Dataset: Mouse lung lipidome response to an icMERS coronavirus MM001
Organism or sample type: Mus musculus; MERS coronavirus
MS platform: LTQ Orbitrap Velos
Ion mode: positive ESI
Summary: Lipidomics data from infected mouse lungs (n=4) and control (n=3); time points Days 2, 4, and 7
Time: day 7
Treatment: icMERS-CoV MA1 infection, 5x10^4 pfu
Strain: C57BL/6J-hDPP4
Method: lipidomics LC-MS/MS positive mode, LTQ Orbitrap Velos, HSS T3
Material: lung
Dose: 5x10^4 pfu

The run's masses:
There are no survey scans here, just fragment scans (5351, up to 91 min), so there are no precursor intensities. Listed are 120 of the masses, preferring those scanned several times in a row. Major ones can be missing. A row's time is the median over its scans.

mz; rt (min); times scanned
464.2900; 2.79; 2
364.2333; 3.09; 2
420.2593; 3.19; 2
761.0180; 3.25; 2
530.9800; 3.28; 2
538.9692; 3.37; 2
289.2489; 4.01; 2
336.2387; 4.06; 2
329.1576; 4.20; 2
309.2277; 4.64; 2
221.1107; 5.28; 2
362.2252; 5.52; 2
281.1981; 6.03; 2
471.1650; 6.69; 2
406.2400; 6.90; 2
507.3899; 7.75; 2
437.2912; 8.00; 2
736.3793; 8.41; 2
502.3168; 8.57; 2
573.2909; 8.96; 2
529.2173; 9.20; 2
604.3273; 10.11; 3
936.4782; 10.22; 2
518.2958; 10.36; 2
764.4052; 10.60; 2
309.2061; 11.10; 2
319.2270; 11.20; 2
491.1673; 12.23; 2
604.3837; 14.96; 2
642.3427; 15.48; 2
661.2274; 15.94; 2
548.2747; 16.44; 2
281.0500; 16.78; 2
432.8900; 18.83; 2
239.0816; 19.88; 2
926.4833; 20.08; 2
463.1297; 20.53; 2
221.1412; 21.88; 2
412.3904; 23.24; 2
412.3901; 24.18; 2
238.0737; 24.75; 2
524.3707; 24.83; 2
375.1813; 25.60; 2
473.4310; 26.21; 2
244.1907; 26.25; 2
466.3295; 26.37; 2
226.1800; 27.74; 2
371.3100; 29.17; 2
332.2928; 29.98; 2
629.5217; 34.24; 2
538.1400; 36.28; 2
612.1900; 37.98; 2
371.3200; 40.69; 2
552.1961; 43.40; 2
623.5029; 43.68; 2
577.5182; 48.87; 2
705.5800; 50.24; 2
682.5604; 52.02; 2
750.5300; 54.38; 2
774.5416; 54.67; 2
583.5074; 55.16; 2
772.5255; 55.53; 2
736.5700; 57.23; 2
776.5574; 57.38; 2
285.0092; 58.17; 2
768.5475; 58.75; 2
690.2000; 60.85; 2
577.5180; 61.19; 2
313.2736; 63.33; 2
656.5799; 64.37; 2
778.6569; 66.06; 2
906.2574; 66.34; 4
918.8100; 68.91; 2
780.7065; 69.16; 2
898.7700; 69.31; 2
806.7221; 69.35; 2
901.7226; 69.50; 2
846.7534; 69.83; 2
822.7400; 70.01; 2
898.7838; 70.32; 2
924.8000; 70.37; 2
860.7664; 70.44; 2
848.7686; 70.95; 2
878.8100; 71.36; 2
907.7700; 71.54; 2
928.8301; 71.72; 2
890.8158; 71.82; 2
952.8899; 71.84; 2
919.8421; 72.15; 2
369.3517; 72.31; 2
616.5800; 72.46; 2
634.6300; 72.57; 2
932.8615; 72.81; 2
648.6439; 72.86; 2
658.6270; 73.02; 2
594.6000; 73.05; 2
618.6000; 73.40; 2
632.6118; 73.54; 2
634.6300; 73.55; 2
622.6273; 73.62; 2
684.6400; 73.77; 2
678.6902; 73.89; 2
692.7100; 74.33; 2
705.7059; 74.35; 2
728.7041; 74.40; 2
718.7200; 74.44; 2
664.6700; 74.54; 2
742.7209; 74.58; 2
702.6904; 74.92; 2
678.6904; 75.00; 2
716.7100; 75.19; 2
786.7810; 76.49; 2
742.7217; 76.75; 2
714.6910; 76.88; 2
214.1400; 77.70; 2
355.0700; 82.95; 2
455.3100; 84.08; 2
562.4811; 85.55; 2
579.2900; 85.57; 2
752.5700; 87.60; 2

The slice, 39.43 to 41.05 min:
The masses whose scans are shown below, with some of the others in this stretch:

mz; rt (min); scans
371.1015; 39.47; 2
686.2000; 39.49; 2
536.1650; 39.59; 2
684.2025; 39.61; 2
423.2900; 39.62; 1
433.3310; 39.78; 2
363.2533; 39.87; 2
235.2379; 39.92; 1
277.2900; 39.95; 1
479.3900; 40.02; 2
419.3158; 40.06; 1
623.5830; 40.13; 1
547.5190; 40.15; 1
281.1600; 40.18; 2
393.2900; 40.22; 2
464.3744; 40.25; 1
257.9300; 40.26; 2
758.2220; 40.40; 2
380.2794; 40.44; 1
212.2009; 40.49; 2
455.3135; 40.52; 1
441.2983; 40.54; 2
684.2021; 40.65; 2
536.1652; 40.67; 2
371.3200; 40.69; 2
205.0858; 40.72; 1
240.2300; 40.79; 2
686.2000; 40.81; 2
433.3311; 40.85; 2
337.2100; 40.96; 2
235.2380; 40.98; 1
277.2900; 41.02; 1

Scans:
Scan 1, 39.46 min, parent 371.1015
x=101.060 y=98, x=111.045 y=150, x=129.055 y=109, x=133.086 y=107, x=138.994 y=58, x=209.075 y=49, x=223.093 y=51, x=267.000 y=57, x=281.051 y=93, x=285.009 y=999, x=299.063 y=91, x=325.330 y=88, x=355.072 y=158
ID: Low-mass fragments fit 111.045 C6H7O2+, 101.060 C5H9O2+.

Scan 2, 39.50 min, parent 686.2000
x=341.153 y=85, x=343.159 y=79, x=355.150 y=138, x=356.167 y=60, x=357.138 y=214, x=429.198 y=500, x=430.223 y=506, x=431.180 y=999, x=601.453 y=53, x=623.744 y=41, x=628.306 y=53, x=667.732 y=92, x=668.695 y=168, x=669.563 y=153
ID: Reads as siloxane background ion. A better scan would help confirm this.

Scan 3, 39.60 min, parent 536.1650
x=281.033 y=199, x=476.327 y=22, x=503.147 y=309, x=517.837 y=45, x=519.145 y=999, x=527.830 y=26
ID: Reads as siloxane background ion. A better scan would help confirm this.

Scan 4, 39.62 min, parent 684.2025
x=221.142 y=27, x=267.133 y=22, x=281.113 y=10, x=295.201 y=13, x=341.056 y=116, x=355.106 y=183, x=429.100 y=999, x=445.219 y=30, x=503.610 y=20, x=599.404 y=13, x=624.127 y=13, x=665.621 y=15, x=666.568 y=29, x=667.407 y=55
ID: Reads as siloxane background ion. A better scan would help confirm this.

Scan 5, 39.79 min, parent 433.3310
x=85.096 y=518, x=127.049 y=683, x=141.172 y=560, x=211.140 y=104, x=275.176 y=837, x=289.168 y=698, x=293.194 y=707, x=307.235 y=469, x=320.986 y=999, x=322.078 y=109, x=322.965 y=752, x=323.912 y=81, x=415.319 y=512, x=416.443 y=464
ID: Best ion formula, uncertain: C27H45O4+. Some main peaks are unassigned, so the spectrum may be mixed.

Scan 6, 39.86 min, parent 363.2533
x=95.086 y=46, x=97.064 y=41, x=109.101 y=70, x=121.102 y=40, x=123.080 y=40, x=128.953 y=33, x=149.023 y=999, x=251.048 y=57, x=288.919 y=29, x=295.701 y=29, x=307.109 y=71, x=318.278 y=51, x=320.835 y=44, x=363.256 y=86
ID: Likely formula C22H34O4 ([M+H]+, ion C22H35O4+).
Candidates for C22H34O4 [M+H]+, with the chance of each:
Diheptyl phthalate, CCCCCCCOC(=O)c1ccccc1C(=O)OCCCCCCC, p=0.09
2-tetradecoxycarbonylbenzoic acid, CCCCCCCCCCCCCCOC(=O)c1ccccc1C(=O)O, p=0.05
Diisoheptyl phthalate, CC(C)CCCCOC(=O)c1ccccc1C(=O)OCCCCC(C)C, p=0.04
none of these, p=0.82
Peak assignments:
95.086 C7H11+
97.064 C6H9O+
109.101 C8H13+
123.080 C8H11O+
149.023 C8H5O3+
363.256 C22H35O4+ (precursor)

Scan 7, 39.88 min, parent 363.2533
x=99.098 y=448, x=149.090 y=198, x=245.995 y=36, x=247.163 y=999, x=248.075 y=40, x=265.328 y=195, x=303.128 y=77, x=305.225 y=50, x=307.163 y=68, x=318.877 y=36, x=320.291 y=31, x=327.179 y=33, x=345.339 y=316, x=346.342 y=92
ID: Best ion formula, uncertain: C22H35O4+. Some main peaks are unassigned, so the spectrum may be mixed.

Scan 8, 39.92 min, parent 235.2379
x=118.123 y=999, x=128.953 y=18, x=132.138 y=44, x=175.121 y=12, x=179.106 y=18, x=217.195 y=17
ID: The ion is C12H31N2O2+.
Peak assignments:
118.123 C6H16NO+
132.138 C7H18NO+

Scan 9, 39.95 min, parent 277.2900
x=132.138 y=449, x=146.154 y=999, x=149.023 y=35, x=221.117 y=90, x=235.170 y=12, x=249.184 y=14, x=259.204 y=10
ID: Unknown.

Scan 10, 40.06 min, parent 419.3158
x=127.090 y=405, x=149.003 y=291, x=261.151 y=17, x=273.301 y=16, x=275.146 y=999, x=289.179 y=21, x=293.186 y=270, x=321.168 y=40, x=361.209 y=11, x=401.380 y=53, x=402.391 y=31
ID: Best ion formula, uncertain: C26H43O4+. A better scan would help confirm this. Some main peaks are unassigned, so the spectrum may be mixed.

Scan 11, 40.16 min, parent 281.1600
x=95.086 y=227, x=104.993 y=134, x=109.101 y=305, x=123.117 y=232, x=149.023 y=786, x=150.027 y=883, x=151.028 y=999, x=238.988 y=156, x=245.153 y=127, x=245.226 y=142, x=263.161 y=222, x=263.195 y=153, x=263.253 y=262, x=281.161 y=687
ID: Not annotated.

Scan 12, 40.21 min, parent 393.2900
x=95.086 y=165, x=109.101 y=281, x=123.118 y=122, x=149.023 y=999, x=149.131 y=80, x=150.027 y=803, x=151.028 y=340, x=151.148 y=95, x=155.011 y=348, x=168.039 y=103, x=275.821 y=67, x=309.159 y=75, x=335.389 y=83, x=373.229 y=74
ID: Low-mass fragments fit 151.148 C11H19+, 123.118 C9H15+, 109.101 C8H13+, 95.086 C7H11+.

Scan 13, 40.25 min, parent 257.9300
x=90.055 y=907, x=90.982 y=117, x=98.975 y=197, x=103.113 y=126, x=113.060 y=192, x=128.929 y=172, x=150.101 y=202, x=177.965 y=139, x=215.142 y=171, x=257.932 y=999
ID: Losses from the precursor: HPO3 to 177.965.

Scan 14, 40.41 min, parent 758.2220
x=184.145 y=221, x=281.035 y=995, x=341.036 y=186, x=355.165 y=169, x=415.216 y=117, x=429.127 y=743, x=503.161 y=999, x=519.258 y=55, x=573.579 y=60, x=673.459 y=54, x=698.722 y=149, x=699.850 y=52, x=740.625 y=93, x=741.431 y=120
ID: Reads as siloxane background ion. A better scan would help confirm this.

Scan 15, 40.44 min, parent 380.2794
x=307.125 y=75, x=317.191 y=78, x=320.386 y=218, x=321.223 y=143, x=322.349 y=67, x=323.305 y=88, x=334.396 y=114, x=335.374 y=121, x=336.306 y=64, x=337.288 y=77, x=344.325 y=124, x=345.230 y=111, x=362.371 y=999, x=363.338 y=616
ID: Best ion formula, uncertain: C22H38NO4+. Some main peaks are unassigned, so the spectrum may be mixed.

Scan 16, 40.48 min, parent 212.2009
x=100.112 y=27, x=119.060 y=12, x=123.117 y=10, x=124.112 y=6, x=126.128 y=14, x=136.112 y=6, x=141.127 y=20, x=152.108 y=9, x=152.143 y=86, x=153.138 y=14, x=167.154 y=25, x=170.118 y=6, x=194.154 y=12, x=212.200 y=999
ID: Best ion formula, uncertain: C13H26NO+.
Peak assignments:
100.112 C6H14N+
123.117 C9H15+ (C4H11NO lost)
124.112 C8H14N+ (C5H12O lost)
126.128 C8H16N+ (C5H10O lost)
141.127 C9H17O+ (C4H9N lost)
152.143 C10H18N+ (C3H8O lost)
212.200 C13H26NO+ (precursor)

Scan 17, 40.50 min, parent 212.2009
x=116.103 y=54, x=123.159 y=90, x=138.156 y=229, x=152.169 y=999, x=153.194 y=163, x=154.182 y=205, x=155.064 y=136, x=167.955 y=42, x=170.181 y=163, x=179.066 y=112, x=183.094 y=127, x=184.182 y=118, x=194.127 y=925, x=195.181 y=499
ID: Best ion formula, uncertain: C13H26NO+. Some main peaks are unassigned, so the spectrum may be mixed.

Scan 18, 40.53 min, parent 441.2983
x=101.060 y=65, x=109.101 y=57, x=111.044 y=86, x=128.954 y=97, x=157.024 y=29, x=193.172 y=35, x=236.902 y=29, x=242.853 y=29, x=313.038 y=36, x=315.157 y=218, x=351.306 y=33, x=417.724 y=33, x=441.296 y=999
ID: Low-mass fragments fit 111.044 C6H7O2+, 109.101 C8H13+, 101.060 C5H9O2+.

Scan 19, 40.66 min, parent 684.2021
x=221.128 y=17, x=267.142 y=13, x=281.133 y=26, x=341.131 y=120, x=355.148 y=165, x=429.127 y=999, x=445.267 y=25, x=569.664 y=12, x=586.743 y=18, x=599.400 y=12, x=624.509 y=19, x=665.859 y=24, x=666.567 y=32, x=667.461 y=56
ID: Reads as siloxane background ion. A better scan would help confirm this.

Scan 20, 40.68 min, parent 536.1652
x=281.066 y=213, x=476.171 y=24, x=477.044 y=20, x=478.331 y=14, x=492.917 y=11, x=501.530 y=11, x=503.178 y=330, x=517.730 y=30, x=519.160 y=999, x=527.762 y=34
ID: Reads as siloxane background ion. A better scan would help confirm this.

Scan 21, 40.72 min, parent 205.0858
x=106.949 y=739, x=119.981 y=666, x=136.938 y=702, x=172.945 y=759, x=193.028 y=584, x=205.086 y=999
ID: Best ion formula, uncertain: C12H13O3+.

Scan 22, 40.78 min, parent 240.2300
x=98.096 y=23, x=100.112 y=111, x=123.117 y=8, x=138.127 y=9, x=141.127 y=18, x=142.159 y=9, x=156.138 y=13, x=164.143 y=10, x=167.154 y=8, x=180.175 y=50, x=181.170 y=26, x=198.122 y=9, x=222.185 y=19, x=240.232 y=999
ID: Likely formula C15H29NO ([M+H]+, ion C15H30NO+).
Peak assignments:
98.096 C6H12N+
100.112 C6H14N+
123.117 C9H15+
138.127 C9H16N+
141.127 C9H17O+ (C6H13N lost)
142.159 C9H20N+ (C6H10O lost)
156.138 C9H18NO+ (C6H12 lost)
180.175 C12H22N+ (C3H8O lost)
240.232 C15H30NO+ (precursor)

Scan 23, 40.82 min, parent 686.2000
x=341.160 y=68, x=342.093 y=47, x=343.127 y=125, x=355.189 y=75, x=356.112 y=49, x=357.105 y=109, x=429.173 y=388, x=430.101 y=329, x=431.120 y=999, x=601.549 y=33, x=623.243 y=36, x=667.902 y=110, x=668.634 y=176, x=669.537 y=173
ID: Reads as siloxane background ion. A better scan would help confirm this.

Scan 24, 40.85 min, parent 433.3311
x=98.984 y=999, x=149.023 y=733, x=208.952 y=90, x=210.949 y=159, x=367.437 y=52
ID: Best ion formula, uncertain: C27H45O4+. Some main peaks are unassigned, so the spectrum may be mixed.

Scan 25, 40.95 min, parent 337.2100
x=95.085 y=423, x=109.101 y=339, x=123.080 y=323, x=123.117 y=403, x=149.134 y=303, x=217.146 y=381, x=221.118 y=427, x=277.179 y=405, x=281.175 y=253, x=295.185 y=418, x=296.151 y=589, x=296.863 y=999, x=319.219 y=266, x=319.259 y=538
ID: Low-mass fragments fit 123.117 C9H15+, 109.101 C8H13+, 95.085 C7H11+.

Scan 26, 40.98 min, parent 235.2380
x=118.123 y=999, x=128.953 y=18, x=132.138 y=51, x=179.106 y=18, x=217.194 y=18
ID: The ion is C12H31N2O2+.
Peak assignments:
118.123 C6H16NO+
132.138 C7H18NO+

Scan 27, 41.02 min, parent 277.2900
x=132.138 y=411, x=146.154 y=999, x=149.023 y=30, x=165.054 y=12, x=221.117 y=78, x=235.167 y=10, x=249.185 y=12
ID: No annotation.

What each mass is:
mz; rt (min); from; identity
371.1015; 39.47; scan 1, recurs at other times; unknown (perhaps background, or a peak's tail)
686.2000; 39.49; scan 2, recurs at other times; probably a siloxane background ion (perhaps background, or a peak's tail)
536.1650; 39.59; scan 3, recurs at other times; probably a siloxane background ion (perhaps background, or a peak's tail)
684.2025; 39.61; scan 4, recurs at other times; probably a siloxane background ion (perhaps background, or a peak's tail)
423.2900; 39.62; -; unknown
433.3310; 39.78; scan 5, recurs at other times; tentatively C27H45O4+ (the spectrum may be mixed) (perhaps background, or a peak's tail)
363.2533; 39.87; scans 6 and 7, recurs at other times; probably C22H34O4 [M+H]+ (perhaps background, or a peak's tail)
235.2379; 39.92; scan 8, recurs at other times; C12H31N2O2+ (perhaps background, or a peak's tail)
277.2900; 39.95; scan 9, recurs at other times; unknown (perhaps background, or a peak's tail)
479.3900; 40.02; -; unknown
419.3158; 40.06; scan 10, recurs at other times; tentatively C26H43O4+ (the spectrum may be mixed) (perhaps background, or a peak's tail)
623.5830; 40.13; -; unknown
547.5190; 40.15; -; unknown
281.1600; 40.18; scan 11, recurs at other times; unknown (perhaps background, or a peak's tail)
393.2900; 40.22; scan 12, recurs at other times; unknown (perhaps background, or a peak's tail)
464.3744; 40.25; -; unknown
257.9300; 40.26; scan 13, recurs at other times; unknown (perhaps background, or a peak's tail)
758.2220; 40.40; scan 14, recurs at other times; probably a siloxane background ion (perhaps background, or a peak's tail)
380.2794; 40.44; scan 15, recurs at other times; tentatively C22H38NO4+ (the spectrum may be mixed) (perhaps background, or a peak's tail)
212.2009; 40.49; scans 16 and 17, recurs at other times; tentatively C13H26NO+ (perhaps background, or a peak's tail)
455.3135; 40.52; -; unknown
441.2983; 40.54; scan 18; unknown
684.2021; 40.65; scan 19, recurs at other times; probably a siloxane background ion (perhaps background, or a peak's tail)
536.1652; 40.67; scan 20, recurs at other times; probably a siloxane background ion (perhaps background, or a peak's tail)
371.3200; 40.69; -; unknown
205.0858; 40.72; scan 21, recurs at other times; tentatively C12H13O3+ (perhaps background, or a peak's tail)
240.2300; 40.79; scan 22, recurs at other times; probably C15H29NO [M+H]+ (perhaps background, or a peak's tail)
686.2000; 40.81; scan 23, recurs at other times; probably a siloxane background ion (perhaps background, or a peak's tail)
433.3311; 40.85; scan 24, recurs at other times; tentatively C27H45O4+ (the spectrum may be mixed) (perhaps background, or a peak's tail)
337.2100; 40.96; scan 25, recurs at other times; unknown (perhaps background, or a peak's tail)
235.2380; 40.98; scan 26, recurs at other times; C12H31N2O2+ (perhaps background, or a peak's tail)
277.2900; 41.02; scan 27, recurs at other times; unknown (perhaps background, or a peak's tail)